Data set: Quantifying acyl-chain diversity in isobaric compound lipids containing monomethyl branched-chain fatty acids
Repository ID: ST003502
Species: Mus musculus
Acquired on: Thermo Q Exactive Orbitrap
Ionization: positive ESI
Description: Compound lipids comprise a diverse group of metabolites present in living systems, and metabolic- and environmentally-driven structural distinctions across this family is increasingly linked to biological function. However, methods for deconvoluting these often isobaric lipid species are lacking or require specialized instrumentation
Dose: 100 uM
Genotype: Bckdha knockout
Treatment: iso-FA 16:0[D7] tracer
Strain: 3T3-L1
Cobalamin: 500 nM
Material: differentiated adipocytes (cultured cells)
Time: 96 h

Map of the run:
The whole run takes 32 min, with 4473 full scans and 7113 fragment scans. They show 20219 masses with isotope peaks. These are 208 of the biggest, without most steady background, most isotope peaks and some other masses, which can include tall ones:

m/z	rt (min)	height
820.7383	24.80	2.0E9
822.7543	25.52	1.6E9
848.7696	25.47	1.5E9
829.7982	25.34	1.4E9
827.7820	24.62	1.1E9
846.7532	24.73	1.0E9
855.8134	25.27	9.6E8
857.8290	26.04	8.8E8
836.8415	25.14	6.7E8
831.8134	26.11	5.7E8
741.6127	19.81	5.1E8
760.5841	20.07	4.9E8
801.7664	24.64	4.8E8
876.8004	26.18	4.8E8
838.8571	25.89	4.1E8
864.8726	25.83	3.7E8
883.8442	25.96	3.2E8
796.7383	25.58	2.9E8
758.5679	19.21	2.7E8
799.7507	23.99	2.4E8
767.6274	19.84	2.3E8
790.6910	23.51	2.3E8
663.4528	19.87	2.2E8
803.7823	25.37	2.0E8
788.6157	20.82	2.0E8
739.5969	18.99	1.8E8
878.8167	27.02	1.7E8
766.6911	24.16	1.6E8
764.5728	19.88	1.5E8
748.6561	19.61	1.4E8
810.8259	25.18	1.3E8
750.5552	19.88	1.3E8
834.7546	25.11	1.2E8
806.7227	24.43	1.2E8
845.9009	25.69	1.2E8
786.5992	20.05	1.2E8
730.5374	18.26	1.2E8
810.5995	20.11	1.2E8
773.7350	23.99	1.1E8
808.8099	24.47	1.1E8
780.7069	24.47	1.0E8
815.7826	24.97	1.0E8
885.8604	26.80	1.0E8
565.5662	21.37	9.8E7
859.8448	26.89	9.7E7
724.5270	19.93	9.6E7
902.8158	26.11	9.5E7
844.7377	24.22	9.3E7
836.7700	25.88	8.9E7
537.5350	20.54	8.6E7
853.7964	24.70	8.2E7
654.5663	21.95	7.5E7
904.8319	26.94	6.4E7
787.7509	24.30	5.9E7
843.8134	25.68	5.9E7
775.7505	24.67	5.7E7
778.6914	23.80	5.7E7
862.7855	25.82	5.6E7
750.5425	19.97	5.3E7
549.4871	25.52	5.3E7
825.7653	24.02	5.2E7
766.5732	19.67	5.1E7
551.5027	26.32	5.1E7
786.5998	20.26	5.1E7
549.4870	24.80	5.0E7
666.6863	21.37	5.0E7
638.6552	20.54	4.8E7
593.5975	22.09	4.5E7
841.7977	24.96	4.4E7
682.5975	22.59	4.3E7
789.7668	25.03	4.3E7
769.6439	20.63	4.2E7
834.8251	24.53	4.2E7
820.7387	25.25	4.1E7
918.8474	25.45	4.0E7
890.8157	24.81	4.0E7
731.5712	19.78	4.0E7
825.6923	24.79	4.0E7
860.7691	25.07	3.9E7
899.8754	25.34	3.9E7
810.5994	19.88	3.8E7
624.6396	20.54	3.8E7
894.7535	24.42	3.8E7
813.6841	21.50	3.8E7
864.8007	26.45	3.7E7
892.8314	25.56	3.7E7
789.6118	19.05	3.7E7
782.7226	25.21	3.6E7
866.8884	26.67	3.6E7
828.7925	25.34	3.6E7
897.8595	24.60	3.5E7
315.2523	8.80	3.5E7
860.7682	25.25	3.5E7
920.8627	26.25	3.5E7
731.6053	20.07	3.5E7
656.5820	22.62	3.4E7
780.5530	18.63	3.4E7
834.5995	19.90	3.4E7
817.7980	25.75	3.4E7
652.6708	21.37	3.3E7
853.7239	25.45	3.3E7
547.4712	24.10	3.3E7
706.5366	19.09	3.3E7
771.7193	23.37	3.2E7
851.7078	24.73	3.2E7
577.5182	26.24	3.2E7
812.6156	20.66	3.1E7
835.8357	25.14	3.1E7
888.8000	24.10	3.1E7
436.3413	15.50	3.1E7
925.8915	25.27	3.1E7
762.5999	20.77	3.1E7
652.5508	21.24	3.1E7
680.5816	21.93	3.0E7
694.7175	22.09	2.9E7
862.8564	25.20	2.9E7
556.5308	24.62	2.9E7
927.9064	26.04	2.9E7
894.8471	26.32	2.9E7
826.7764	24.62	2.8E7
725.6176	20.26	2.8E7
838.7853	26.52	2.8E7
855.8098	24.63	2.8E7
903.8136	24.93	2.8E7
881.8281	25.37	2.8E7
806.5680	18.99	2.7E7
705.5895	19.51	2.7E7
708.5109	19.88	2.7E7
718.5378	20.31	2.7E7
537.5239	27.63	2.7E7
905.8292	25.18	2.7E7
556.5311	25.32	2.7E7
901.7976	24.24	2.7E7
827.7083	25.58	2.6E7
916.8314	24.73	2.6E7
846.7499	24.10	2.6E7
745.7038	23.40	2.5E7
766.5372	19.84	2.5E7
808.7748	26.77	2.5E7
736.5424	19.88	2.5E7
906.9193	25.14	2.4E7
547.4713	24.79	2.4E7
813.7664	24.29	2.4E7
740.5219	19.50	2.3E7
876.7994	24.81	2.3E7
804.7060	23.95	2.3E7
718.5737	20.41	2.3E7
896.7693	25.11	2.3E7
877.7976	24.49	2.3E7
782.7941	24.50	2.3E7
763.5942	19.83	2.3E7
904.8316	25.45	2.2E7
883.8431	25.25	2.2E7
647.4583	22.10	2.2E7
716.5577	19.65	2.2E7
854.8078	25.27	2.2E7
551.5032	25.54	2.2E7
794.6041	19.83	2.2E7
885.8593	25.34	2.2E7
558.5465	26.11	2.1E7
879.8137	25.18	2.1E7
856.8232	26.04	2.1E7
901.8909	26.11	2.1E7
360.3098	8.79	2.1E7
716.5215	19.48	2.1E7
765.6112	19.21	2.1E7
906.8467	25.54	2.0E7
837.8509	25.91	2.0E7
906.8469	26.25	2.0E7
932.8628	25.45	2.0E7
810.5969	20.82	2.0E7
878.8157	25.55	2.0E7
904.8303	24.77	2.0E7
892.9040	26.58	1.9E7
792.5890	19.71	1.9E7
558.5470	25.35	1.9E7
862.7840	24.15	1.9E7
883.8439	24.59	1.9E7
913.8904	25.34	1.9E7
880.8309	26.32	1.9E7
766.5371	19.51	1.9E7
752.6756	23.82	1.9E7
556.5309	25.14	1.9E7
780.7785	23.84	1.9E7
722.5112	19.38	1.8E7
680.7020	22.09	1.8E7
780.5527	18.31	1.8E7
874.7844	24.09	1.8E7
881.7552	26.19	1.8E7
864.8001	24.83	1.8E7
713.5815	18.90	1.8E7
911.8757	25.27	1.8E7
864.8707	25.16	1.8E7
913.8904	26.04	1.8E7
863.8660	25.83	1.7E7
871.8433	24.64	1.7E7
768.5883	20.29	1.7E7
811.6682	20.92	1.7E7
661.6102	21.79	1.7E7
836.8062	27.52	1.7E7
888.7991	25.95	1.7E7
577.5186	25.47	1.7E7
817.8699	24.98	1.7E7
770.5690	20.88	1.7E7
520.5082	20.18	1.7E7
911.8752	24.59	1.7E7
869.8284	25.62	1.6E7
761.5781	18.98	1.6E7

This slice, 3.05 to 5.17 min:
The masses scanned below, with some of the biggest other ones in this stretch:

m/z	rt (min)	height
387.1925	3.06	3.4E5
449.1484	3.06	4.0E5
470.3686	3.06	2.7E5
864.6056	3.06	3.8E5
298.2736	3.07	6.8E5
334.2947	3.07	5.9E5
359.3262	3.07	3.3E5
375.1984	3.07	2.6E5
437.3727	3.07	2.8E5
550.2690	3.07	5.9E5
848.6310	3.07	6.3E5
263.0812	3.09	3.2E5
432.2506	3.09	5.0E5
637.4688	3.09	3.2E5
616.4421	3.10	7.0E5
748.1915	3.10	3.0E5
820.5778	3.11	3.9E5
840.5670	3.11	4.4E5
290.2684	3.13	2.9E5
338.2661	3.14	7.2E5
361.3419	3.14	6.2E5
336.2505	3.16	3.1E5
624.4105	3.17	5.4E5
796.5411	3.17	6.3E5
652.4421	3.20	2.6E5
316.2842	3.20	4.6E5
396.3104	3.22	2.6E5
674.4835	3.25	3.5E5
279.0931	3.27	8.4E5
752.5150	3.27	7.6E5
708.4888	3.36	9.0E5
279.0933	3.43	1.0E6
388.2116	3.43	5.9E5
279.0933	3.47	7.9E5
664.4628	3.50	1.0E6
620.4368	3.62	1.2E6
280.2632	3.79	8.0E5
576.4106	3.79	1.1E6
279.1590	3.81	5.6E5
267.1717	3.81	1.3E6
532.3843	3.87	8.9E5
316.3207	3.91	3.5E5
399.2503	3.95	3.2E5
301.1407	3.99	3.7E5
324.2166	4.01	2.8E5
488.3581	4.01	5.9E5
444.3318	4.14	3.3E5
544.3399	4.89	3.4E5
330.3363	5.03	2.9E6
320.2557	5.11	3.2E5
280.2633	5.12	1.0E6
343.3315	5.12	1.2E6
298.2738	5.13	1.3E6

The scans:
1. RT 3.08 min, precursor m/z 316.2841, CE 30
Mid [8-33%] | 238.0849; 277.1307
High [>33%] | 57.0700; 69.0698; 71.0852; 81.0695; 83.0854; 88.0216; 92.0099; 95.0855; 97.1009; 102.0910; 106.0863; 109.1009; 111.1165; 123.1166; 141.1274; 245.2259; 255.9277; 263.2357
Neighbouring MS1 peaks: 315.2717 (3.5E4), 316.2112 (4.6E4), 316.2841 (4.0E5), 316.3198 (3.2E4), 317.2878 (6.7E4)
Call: The ion is C18H38NO3+. Estimated probability 1.00.
Peak assignments:
- 57.0700 C4H9+
- 69.0698 C5H9+
- 71.0852 C5H11+
- 81.0695 C6H9+
- 83.0854 C6H11+
- 95.0855 C7H11+
- 97.1009 C7H13+
- 109.1009 C8H13+
- 111.1165 C8H15+
- 123.1166 C9H15+
- 141.1274 C9H17O+
- 245.2259 C18H29+
- 263.2357 C18H31O+

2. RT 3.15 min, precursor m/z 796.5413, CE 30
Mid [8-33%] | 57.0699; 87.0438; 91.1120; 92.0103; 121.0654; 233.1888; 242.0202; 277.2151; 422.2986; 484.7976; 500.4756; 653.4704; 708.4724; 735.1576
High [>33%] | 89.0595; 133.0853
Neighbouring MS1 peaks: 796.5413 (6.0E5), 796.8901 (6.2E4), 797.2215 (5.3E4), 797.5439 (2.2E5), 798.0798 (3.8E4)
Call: Likely formula C40H74O14 ([M+NH4]+, ion C40H78NO14+). Estimated probability 0.85.
Peak assignments:
- 57.0699 C4H9+
- 87.0438 C4H7O2+
- 89.0595 C4H9O2+
- 121.0654 C8H9O+
- 133.0853 C6H13O3+
- 233.1888 C16H25O+
- 277.2151 C18H29O2+
Possible structures for C40H74O14 [M+NH4]+ (probability):
- Triton X-100.13, CC(C)(C)CC(C)(C)c1ccc(OCCOCCOCCOCCOCCOCCOCCOCCOCCOCCOCCOCCOCCO)cc1 (0.49)
- CCCCCCCCc1ccc(OCCOCCOCCOCCOCCOCCOCCOCCOCCOCCOCCOCCOCCO)cc1 (0.20)
- none of these (0.31)

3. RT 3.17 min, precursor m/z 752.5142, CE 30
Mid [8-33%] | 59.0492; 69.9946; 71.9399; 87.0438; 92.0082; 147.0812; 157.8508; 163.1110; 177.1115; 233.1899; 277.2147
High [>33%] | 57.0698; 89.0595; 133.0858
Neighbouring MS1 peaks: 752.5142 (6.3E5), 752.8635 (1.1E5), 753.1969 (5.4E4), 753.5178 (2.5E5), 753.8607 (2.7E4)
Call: [M+NH4]+ of C38H70O13, probably CC(C)(C)CC(C)(C)c1ccc(OCCOCCOCCOCCOCCOCCOCCOCCOCCOCCOCCOCCO)cc1. Estimated probability 0.72. Likely class: Benzene and substituted derivatives.
Peak assignments:
- 57.0698 C4H9+
- 59.0492 C3H7O+
- 87.0438 C4H7O2+
- 89.0595 C4H9O2+
- 133.0858 C6H13O3+
- 163.1110 C11H15O+
- 177.1115 C8H17O4+
- 233.1899 C16H25O+
- 277.2147 C18H29O2+
Possible structures for C38H70O13 [M+NH4]+ (probability):
- CC(C)(C)CC(C)(C)c1ccc(OCCOCCOCCOCCOCCOCCOCCOCCOCCOCCOCCOCCO)cc1 (0.72)
- CCCCCCCCc1ccc(OCCOCCOCCOCCOCCOCCOCCOCCOCCOCCOCCOCCO)cc1 (0.04)
- none of these (0.24)

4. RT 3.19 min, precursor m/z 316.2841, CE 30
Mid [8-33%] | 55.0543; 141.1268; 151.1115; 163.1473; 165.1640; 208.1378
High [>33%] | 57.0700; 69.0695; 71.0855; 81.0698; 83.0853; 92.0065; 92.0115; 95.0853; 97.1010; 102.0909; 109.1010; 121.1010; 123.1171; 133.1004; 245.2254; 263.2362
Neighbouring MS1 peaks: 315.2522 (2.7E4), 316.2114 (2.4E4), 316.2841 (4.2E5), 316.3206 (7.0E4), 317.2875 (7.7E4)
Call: The ion is C18H38NO3+. Estimated probability 1.00.
Peak assignments:
- 55.0543 C4H7+
- 57.0700 C4H9+
- 69.0695 C5H9+
- 71.0855 C5H11+
- 81.0698 C6H9+
- 83.0853 C6H11+
- 95.0853 C7H11+
- 97.1010 C7H13+
- 109.1010 C8H13+
- 121.1010 C9H13+
- 123.1171 C9H15+
- 133.1004 C10H13+
- 141.1268 C9H17O+
- 151.1115 C10H15O+
- 163.1473 C12H19+
- 165.1640 C12H21+
- 245.2254 C18H29+
- 263.2362 C18H31O+

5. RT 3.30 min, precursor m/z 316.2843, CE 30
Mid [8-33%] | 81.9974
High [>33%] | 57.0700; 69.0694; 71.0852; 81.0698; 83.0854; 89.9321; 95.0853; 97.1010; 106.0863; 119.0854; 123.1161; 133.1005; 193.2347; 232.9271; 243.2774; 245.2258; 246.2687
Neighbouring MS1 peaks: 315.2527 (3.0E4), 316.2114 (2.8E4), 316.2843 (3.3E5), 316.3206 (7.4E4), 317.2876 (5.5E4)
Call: The ion is C18H38NO3+. Estimated probability 1.00.
Peak assignments:
- 57.0700 C4H9+
- 69.0694 C5H9+
- 71.0852 C5H11+
- 81.0698 C6H9+
- 83.0854 C6H11+
- 95.0853 C7H11+
- 97.1010 C7H13+
- 119.0854 C9H11+
- 123.1161 C9H15+
- 133.1005 C10H13+
- 245.2258 C18H29+

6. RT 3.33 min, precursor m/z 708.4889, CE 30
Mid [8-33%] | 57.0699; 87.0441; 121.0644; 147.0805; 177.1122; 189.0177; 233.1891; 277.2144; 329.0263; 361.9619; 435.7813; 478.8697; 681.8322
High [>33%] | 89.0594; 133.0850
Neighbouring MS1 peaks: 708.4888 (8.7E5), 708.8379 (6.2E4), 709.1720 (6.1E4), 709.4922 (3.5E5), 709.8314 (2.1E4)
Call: [M+NH4]+ of C36H66O12, probably Octoxynol-11, CC(C)(C)CC(C)(C)c1ccc(OCCOCCOCCOCCOCCOCCOCCOCCOCCOCCOCCO)cc1. Estimated probability 0.73. Likely class: Benzene and substituted derivatives.
Peak assignments:
- 57.0699 C4H9+
- 87.0441 C4H7O2+
- 89.0594 C4H9O2+
- 121.0644 C8H9O+
- 133.0850 C6H13O3+
- 147.0805 C10H11O+
- 177.1122 C8H17O4+
- 233.1891 C16H25O+
Possible structures for C36H66O12 [M+NH4]+ (probability):
- Octoxynol-11, CC(C)(C)CC(C)(C)c1ccc(OCCOCCOCCOCCOCCOCCOCCOCCOCCOCCOCCO)cc1 (0.73)
- CCCCCCCCc1ccc(OCCOCCOCCOCCOCCOCCOCCOCCOCCOCCOCCO)cc1 (0.03)
- none of these (0.24)

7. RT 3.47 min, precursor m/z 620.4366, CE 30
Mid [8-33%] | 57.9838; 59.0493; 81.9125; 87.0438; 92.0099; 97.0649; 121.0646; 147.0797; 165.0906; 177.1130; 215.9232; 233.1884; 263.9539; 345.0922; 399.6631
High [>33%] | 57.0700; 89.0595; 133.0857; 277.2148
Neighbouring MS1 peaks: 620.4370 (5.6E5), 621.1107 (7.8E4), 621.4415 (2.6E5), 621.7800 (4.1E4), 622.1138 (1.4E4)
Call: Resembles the [M+NH4]+ spectrum of Nonoxynol-9 (CCCCCCCCCc1ccc(OCCOCCOCCOCCOCCOCCOCCOCCOCCO)cc1, m/z 634.4525); the precursor differs by -CH2. So [M+NH4]+ of C32H58O10. The formula is firmer than the structure.
Peak assignments:
- 57.0700 C4H9+
- 87.0438 C4H7O2+
- 89.0595 C4H9O2+
- 121.0646 C8H9O+
- 133.0857 C6H13O3+
- 147.0797 C10H11O+
- 165.0906 C10H13O2+
- 233.1884 C16H25O+
- 277.2148 C18H29O2+

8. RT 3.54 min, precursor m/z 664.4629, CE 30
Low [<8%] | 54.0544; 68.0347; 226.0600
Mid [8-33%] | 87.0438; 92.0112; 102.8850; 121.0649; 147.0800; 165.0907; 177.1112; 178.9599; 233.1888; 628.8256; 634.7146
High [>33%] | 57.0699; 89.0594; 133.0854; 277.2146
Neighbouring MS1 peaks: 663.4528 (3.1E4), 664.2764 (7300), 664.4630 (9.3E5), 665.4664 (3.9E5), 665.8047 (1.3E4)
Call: Likely formula C34H62O11 ([M+NH4]+, ion C34H66NO11+). Estimated probability 0.96.
Peak assignments:
- 57.0699 C4H9+
- 87.0438 C4H7O2+
- 89.0594 C4H9O2+
- 121.0649 C8H9O+
- 133.0854 C6H13O3+
- 147.0800 C10H11O+
- 165.0907 C10H13O2+
- 177.1112 C8H17O4+
- 233.1888 C16H25O+
- 277.2146 C18H29O2+
Possible structures for C34H62O11 [M+NH4]+ (probability):
- Oxtoxynol-10, CC(C)(C)CC(C)(C)c1ccc(OCCOCCOCCOCCOCCOCCOCCOCCOCCOCCO)cc1 (0.48)
- CCCCCCCCc1ccc(OCCOCCOCCOCCOCCOCCOCCOCCOCCOCCO)cc1 (0.10)
- none of these (0.42)

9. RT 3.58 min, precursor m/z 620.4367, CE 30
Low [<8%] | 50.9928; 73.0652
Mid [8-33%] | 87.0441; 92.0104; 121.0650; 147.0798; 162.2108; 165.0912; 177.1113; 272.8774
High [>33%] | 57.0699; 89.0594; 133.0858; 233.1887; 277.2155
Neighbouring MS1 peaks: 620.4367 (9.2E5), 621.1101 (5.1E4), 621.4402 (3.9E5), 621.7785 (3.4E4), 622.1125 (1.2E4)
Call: Level 3: related to the [M+NH4]+ ion of Nonoxynol-9, CCCCCCCCCc1ccc(OCCOCCOCCOCCOCCOCCOCCOCCOCCO)cc1, with -CH2 (-14.0157 Da). Likely C32H58O10, observed as [M+NH4]+. Probably one CH2 fewer (demethylated form or lower homolog); the site is not known. The link is tentative.
Peak assignments:
- 57.0699 C4H9+
- 87.0441 C4H7O2+
- 89.0594 C4H9O2+
- 121.0650 C8H9O+
- 133.0858 C6H13O3+
- 147.0798 C10H11O+
- 165.0912 C10H13O2+
- 177.1113 C8H17O4+
- 233.1887 C16H25O+
- 277.2155 C18H29O2+

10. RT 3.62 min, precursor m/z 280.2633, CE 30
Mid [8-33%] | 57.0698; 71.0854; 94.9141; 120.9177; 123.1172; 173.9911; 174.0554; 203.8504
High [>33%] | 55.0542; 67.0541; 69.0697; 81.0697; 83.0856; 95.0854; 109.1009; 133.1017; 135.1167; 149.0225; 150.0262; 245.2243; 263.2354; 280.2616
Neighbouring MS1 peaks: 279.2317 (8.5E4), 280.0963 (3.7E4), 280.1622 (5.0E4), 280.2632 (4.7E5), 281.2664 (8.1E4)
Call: The ion is C18H34NO+. Estimated probability 0.98.
Peak assignments:
- 55.0542 C4H7+
- 57.0698 C4H9+
- 67.0541 C5H7+
- 69.0697 C5H9+
- 71.0854 C5H11+
- 81.0697 C6H9+
- 83.0856 C6H11+
- 95.0854 C7H11+
- 109.1009 C8H13+
- 123.1172 C9H15+
- 133.1017 C10H13+
- 135.1167 C10H15+
- 263.2354 C18H31O+
- 280.2616 precursor

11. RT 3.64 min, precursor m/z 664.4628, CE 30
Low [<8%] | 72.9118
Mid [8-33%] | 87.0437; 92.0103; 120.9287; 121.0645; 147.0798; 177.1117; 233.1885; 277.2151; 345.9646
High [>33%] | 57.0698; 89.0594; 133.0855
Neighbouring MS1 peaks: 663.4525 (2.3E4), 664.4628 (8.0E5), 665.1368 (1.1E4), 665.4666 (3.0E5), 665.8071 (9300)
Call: Likely formula C34H62O11 ([M+NH4]+, ion C34H66NO11+). Estimated probability 0.96.
Peak assignments:
- 57.0698 C4H9+
- 87.0437 C4H7O2+
- 89.0594 C4H9O2+
- 121.0645 C8H9O+
- 133.0855 C6H13O3+
- 147.0798 C10H11O+
- 177.1117 C8H17O4+
- 233.1885 C16H25O+
- 277.2151 C18H29O2+
Possible structures for C34H62O11 [M+NH4]+ (probability):
- Oxtoxynol-10, CC(C)(C)CC(C)(C)c1ccc(OCCOCCOCCOCCOCCOCCOCCOCCOCCOCCO)cc1 (0.48)
- CCCCCCCCc1ccc(OCCOCCOCCOCCOCCOCCOCCOCCOCCOCCO)cc1 (0.10)
- none of these (0.42)

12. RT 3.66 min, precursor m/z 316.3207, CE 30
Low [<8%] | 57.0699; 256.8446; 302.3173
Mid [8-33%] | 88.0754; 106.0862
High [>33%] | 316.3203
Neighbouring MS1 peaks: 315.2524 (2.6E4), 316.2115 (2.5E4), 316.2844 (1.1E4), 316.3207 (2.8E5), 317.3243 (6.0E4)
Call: The ion is C19H42NO2+. Estimated probability 0.92.
Peak assignments:
- 57.0699 C4H9+
- 316.3203 precursor

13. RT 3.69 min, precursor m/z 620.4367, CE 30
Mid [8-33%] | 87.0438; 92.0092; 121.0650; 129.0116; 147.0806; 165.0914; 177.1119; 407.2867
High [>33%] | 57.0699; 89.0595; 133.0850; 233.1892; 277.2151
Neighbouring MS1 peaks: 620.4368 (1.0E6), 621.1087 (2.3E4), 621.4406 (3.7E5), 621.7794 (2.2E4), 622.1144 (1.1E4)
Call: Likely formula C32H58O10 ([M+NH4]+, ion C32H62NO10+). Estimated probability 0.97.
Peak assignments:
- 57.0699 C4H9+
- 87.0438 C4H7O2+
- 89.0595 C4H9O2+
- 121.0650 C8H9O+
- 133.0850 C6H13O3+
- 147.0806 C10H11O+
- 165.0914 C10H13O2+
- 177.1119 C8H17O4+
- 233.1892 C16H25O+
- 277.2151 C18H29O2+
Possible structures for C32H58O10 [M+NH4]+ (probability):
- Igepal CA, CC(C)(C)CC(C)(C)c1ccc(OCCOCCOCCOCCOCCOCCOCCOCCOCCO)cc1 (0.48)
- CCCCCCCCc1ccc(OCCOCCOCCOCCOCCOCCOCCOCCOCCO)cc1 (0.10)
- none of these (0.42)

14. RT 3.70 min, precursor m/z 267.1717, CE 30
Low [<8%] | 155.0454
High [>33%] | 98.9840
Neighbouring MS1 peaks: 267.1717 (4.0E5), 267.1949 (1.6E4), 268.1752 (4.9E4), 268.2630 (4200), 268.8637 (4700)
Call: The ion is C12H28O4P+. Estimated probability 1.00.
Peak assignments:
- 98.9840 H4O4P+
- 155.0454 C4H12O4P+
Possible structures for C12H27O4P [M+H]+ (probability):
- Tributyl phosphate, CCCCOP(=O)(OCCCC)OCCCC (0.22)
- Triisobutyl phosphate, CC(C)COP(=O)(OCC(C)C)OCC(C)C (0.05)
- none of these (0.73)

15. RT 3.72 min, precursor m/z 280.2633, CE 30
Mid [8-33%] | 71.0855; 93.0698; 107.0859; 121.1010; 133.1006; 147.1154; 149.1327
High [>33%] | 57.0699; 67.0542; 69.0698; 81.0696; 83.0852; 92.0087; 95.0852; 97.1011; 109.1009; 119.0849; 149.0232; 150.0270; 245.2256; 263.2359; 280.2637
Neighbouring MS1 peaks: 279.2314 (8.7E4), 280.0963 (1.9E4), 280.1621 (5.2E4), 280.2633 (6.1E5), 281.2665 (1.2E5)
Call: The ion is C18H34NO+. Estimated probability 1.00. Likely class: Fatty Acyls.
Peak assignments:
- 57.0699 C4H9+
- 67.0542 C5H7+
- 69.0698 C5H9+
- 71.0855 C5H11+
- 81.0696 C6H9+
- 83.0852 C6H11+
- 93.0698 C7H9+
- 95.0852 C7H11+
- 97.1011 C7H13+
- 107.0859 C8H11+
- 109.1009 C8H13+
- 119.0849 C9H11+
- 121.1010 C9H13+
- 133.1006 C10H13+
- 149.1327 C11H17+
- 245.2256 C18H29+
- 263.2359 C18H31O+
- 280.2637 precursor

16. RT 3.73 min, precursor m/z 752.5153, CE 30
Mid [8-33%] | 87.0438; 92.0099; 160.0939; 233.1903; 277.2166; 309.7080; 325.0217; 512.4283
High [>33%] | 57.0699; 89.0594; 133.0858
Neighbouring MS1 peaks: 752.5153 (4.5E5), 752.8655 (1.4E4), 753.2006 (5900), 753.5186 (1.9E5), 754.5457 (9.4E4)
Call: The ion is C38H74NO13+. Estimated probability 0.99.
Peak assignments:
- 57.0699 C4H9+
- 87.0438 C4H7O2+
- 89.0594 C4H9O2+
- 133.0858 C6H13O3+
- 233.1903 C16H25O+
- 512.4283 C30H58NO5+

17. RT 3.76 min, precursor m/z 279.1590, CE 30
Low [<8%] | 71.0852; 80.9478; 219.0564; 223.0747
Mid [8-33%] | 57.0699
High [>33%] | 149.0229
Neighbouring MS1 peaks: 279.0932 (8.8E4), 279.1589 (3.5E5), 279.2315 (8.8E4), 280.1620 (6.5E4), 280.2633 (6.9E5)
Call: The ion is C16H23O4+. Possibly formed in the source. Estimated probability 1.00.
Peak assignments:
- 57.0699 C4H9+
- 149.0229 C8H5O3+

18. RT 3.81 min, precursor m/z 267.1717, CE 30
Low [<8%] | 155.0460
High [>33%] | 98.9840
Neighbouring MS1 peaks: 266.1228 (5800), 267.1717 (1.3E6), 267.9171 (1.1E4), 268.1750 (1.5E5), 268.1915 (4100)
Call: C12H27O4P, seen as [M+H]+; assigned to Tributyl phosphate, CCCCOP(=O)(OCCCC)OCCCC. Estimated probability 0.91.
Peak assignments:
- 98.9840 H4O4P+
- 155.0460 C4H12O4P+
Possible structures for C12H27O4P [M+H]+ (probability):
- Tributyl phosphate, CCCCOP(=O)(OCCCC)OCCCC (0.91)
- none of these (0.09)

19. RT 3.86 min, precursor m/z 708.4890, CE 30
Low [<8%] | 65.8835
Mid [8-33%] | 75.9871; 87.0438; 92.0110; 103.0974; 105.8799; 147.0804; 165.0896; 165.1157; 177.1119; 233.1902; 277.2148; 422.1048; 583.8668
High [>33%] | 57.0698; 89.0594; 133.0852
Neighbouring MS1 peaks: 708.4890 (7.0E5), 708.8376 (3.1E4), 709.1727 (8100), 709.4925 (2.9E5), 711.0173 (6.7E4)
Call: [M+NH4]+ of C36H66O12, probably Octoxynol-11, CC(C)(C)CC(C)(C)c1ccc(OCCOCCOCCOCCOCCOCCOCCOCCOCCOCCOCCO)cc1. Estimated probability 0.73. Likely class: Benzene and substituted derivatives.
Peak assignments:
- 57.0698 C4H9+
- 87.0438 C4H7O2+
- 89.0594 C4H9O2+
- 133.0852 C6H13O3+
- 147.0804 C10H11O+
- 165.0896 C10H13O2+
- 177.1119 C8H17O4+
- 233.1902 C16H25O+
- 277.2148 C18H29O2+
Possible structures for C36H66O12 [M+NH4]+ (probability):
- Octoxynol-11, CC(C)(C)CC(C)(C)c1ccc(OCCOCCOCCOCCOCCOCCOCCOCCOCCOCCOCCO)cc1 (0.73)
- CCCCCCCCc1ccc(OCCOCCOCCOCCOCCOCCOCCOCCOCCOCCOCCO)cc1 (0.03)
- none of these (0.24)

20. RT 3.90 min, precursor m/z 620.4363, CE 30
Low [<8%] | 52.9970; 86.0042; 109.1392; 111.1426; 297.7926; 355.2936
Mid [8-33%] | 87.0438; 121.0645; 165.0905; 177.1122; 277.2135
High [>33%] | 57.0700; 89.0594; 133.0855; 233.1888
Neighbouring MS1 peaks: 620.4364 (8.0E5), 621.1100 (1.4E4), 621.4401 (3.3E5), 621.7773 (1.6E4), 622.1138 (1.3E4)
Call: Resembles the [M+NH4]+ spectrum of Nonoxynol-9 (CCCCCCCCCc1ccc(OCCOCCOCCOCCOCCOCCOCCOCCOCCO)cc1, m/z 634.4525); the precursor differs by -CH2. So [M+NH4]+ of C32H58O10. The formula is firmer than the structure.
Peak assignments:
- 57.0700 C4H9+
- 87.0438 C4H7O2+
- 89.0594 C4H9O2+
- 121.0645 C8H9O+
- 133.0855 C6H13O3+
- 165.0905 C10H13O2+
- 177.1122 C8H17O4+
- 233.1888 C16H25O+

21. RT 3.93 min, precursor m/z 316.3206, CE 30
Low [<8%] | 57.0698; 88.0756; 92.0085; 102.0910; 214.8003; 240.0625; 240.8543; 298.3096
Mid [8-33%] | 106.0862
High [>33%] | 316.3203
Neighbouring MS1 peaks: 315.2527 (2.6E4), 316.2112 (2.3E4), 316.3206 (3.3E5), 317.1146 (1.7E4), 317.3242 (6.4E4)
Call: Likely formula C19H41NO2 ([M+H]+, ion C19H42NO2+). Estimated probability 0.91.
Peak assignments:
- 57.0698 C4H9+
- 88.0756 C4H10NO+
- 102.0910 C5H12NO+
- 106.0862 C4H12NO2+
- 298.3096 C19H40NO+
- 316.3203 precursor
Possible structures (probability):
- 2-[2-hydroxyethyl(pentadecyl)amino]ethanol, CCCCCCCCCCCCCCCN(CCO)CCO as [M+H]+ (0.46)
- FA 19:0, CCCCCCCCCCCCCCCCCCC(=O)O as [M+NH4]+ (0.15)
- Methyl stearate, CCCCCCCCCCCCCCCCCC(=O)OC as [M+NH4]+ (0.05)
- none of these (0.34)

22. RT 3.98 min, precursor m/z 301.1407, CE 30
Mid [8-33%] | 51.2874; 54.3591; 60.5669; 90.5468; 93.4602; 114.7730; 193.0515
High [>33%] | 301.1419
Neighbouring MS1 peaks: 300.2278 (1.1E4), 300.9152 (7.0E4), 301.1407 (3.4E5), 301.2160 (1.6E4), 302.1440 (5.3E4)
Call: The ion is C16H22NaO4+. Another ion of the same compound would help confirm this. Some main peaks are unassigned, so the spectrum may be mixed.

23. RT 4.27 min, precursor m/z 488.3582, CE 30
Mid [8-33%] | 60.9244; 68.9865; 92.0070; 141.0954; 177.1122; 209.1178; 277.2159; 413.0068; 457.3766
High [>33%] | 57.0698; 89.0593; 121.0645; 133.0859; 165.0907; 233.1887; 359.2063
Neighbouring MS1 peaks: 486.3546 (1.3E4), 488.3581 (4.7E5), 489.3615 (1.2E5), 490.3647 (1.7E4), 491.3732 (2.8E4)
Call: [M+NH4]+ of C26H46O7, probably CC(C)(C)CC(C)(C)c1ccc(OCCOCCOCCOCCOCCOCCO)cc1. Estimated probability 0.76.
Peak assignments:
- 57.0698 C4H9+
- 121.0645 C8H9O+
- 165.0907 C10H13O2+
- 233.1887 C16H25O+
- 359.2063 C18H31O7+
Possible structures for C26H46O7 [M+NH4]+ (probability):
- CC(C)(C)CC(C)(C)c1ccc(OCCOCCOCCOCCOCCOCCO)cc1 (0.76)
- none of these (0.24)

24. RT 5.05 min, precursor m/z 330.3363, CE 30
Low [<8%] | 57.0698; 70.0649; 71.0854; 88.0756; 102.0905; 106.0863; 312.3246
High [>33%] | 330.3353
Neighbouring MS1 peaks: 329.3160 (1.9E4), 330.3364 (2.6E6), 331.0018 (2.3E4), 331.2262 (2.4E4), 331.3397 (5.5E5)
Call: The ion is C20H44NO2+. Estimated probability 1.00.
Peak assignments:
- 57.0698 C4H9+
- 71.0854 C5H11+
- 312.3246 C20H42NO+
- 330.3353 precursor

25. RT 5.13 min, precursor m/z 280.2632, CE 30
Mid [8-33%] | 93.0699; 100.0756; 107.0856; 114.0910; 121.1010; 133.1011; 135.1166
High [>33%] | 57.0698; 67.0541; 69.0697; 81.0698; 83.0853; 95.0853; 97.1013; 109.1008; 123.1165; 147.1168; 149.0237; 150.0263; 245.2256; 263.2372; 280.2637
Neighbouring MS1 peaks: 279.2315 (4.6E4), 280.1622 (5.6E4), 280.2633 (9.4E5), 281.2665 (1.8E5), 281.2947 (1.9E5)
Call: The ion is C18H34NO+. Estimated probability 1.00.
Peak assignments:
- 57.0698 C4H9+
- 67.0541 C5H7+
- 69.0697 C5H9+
- 81.0698 C6H9+
- 83.0853 C6H11+
- 93.0699 C7H9+
- 95.0853 C7H11+
- 97.1013 C7H13+
- 100.0756 C5H10NO+
- 107.0856 C8H11+
- 109.1008 C8H13+
- 114.0910 C6H12NO+
- 121.1010 C9H13+
- 123.1165 C9H15+
- 133.1011 C10H13+
- 135.1166 C10H15+
- 147.1168 C11H15+
- 245.2256 C18H29+
- 263.2372 C18H31O+
- 280.2637 precursor

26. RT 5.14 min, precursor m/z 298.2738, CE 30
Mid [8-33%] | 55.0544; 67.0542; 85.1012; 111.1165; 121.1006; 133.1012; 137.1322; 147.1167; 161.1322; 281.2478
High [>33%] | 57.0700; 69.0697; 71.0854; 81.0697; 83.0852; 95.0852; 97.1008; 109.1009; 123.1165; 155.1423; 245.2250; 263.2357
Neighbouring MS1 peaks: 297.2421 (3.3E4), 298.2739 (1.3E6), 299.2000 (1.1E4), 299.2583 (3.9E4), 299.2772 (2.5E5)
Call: The ion is C18H36NO2+. Estimated probability 1.00.
Peak assignments:
- 55.0544 C4H7+
- 57.0700 C4H9+
- 67.0542 C5H7+
- 69.0697 C5H9+
- 71.0854 C5H11+
- 81.0697 C6H9+
- 83.0852 C6H11+
- 85.1012 C6H13+
- 95.0852 C7H11+
- 97.1008 C7H13+
- 109.1009 C8H13+
- 111.1165 C8H15+
- 121.1006 C9H13+
- 123.1165 C9H15+
- 133.1012 C10H13+
- 137.1322 C10H17+
- 147.1167 C11H15+
- 155.1423 C10H19O+
- 161.1322 C12H17+
- 245.2250 C18H29+
- 263.2357 C18H31O+

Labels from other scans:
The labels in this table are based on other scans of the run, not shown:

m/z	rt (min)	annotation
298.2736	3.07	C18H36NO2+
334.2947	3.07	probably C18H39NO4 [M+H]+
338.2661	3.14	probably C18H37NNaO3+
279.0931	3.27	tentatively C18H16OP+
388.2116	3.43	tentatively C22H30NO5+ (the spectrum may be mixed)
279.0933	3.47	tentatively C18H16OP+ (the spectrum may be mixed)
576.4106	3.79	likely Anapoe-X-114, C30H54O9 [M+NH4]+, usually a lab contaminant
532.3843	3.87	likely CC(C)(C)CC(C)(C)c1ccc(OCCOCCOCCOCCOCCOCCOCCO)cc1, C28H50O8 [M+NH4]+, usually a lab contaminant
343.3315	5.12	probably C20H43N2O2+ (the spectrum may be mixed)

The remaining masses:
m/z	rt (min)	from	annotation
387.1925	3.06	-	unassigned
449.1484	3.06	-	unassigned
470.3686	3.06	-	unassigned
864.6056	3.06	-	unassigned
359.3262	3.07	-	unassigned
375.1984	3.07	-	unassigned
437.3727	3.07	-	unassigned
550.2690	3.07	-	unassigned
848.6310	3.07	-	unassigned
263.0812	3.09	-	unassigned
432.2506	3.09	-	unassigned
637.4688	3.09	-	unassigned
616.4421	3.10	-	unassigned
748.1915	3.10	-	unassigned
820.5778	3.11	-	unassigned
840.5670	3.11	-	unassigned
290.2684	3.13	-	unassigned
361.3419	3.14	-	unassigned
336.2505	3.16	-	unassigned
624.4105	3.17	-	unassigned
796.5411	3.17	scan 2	probably C40H74O14 [M+NH4]+
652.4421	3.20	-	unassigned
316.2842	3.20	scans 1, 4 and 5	C18H38NO3+
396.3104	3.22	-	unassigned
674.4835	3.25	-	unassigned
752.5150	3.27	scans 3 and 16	likely CC(C)(C)CC(C)(C)c1ccc(OCCOCCOCCOCCOCCOCCOCCOCCOCCOCCOCCOCCO)cc1, C38H70O13 [M+NH4]+, usually a lab contaminant
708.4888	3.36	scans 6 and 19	likely Octoxynol-11, C36H66O12 [M+NH4]+, usually a lab contaminant
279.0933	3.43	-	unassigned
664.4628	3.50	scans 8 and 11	probably C34H62O11 [M+NH4]+
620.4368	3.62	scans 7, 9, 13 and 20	probably C32H58O10 [M+NH4]+
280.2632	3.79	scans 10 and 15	C18H34NO+
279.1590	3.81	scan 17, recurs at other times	C16H23O4+ (perhaps background, or a peak's tail)
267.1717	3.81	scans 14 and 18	Tributyl phosphate, C12H27O4P [M+H]+, usually a lab contaminant
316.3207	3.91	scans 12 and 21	probably C19H41NO2 [M+H]+
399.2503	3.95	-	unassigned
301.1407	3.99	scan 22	probably C16H22NaO4+ (the spectrum may be mixed)
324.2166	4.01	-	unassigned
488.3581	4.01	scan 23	likely CC(C)(C)CC(C)(C)c1ccc(OCCOCCOCCOCCOCCOCCO)cc1, C26H46O7 [M+NH4]+, usually a lab contaminant
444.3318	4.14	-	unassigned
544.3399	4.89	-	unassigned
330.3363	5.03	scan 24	C20H44NO2+
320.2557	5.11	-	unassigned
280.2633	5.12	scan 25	C18H34NO+
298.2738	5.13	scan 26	C18H36NO2+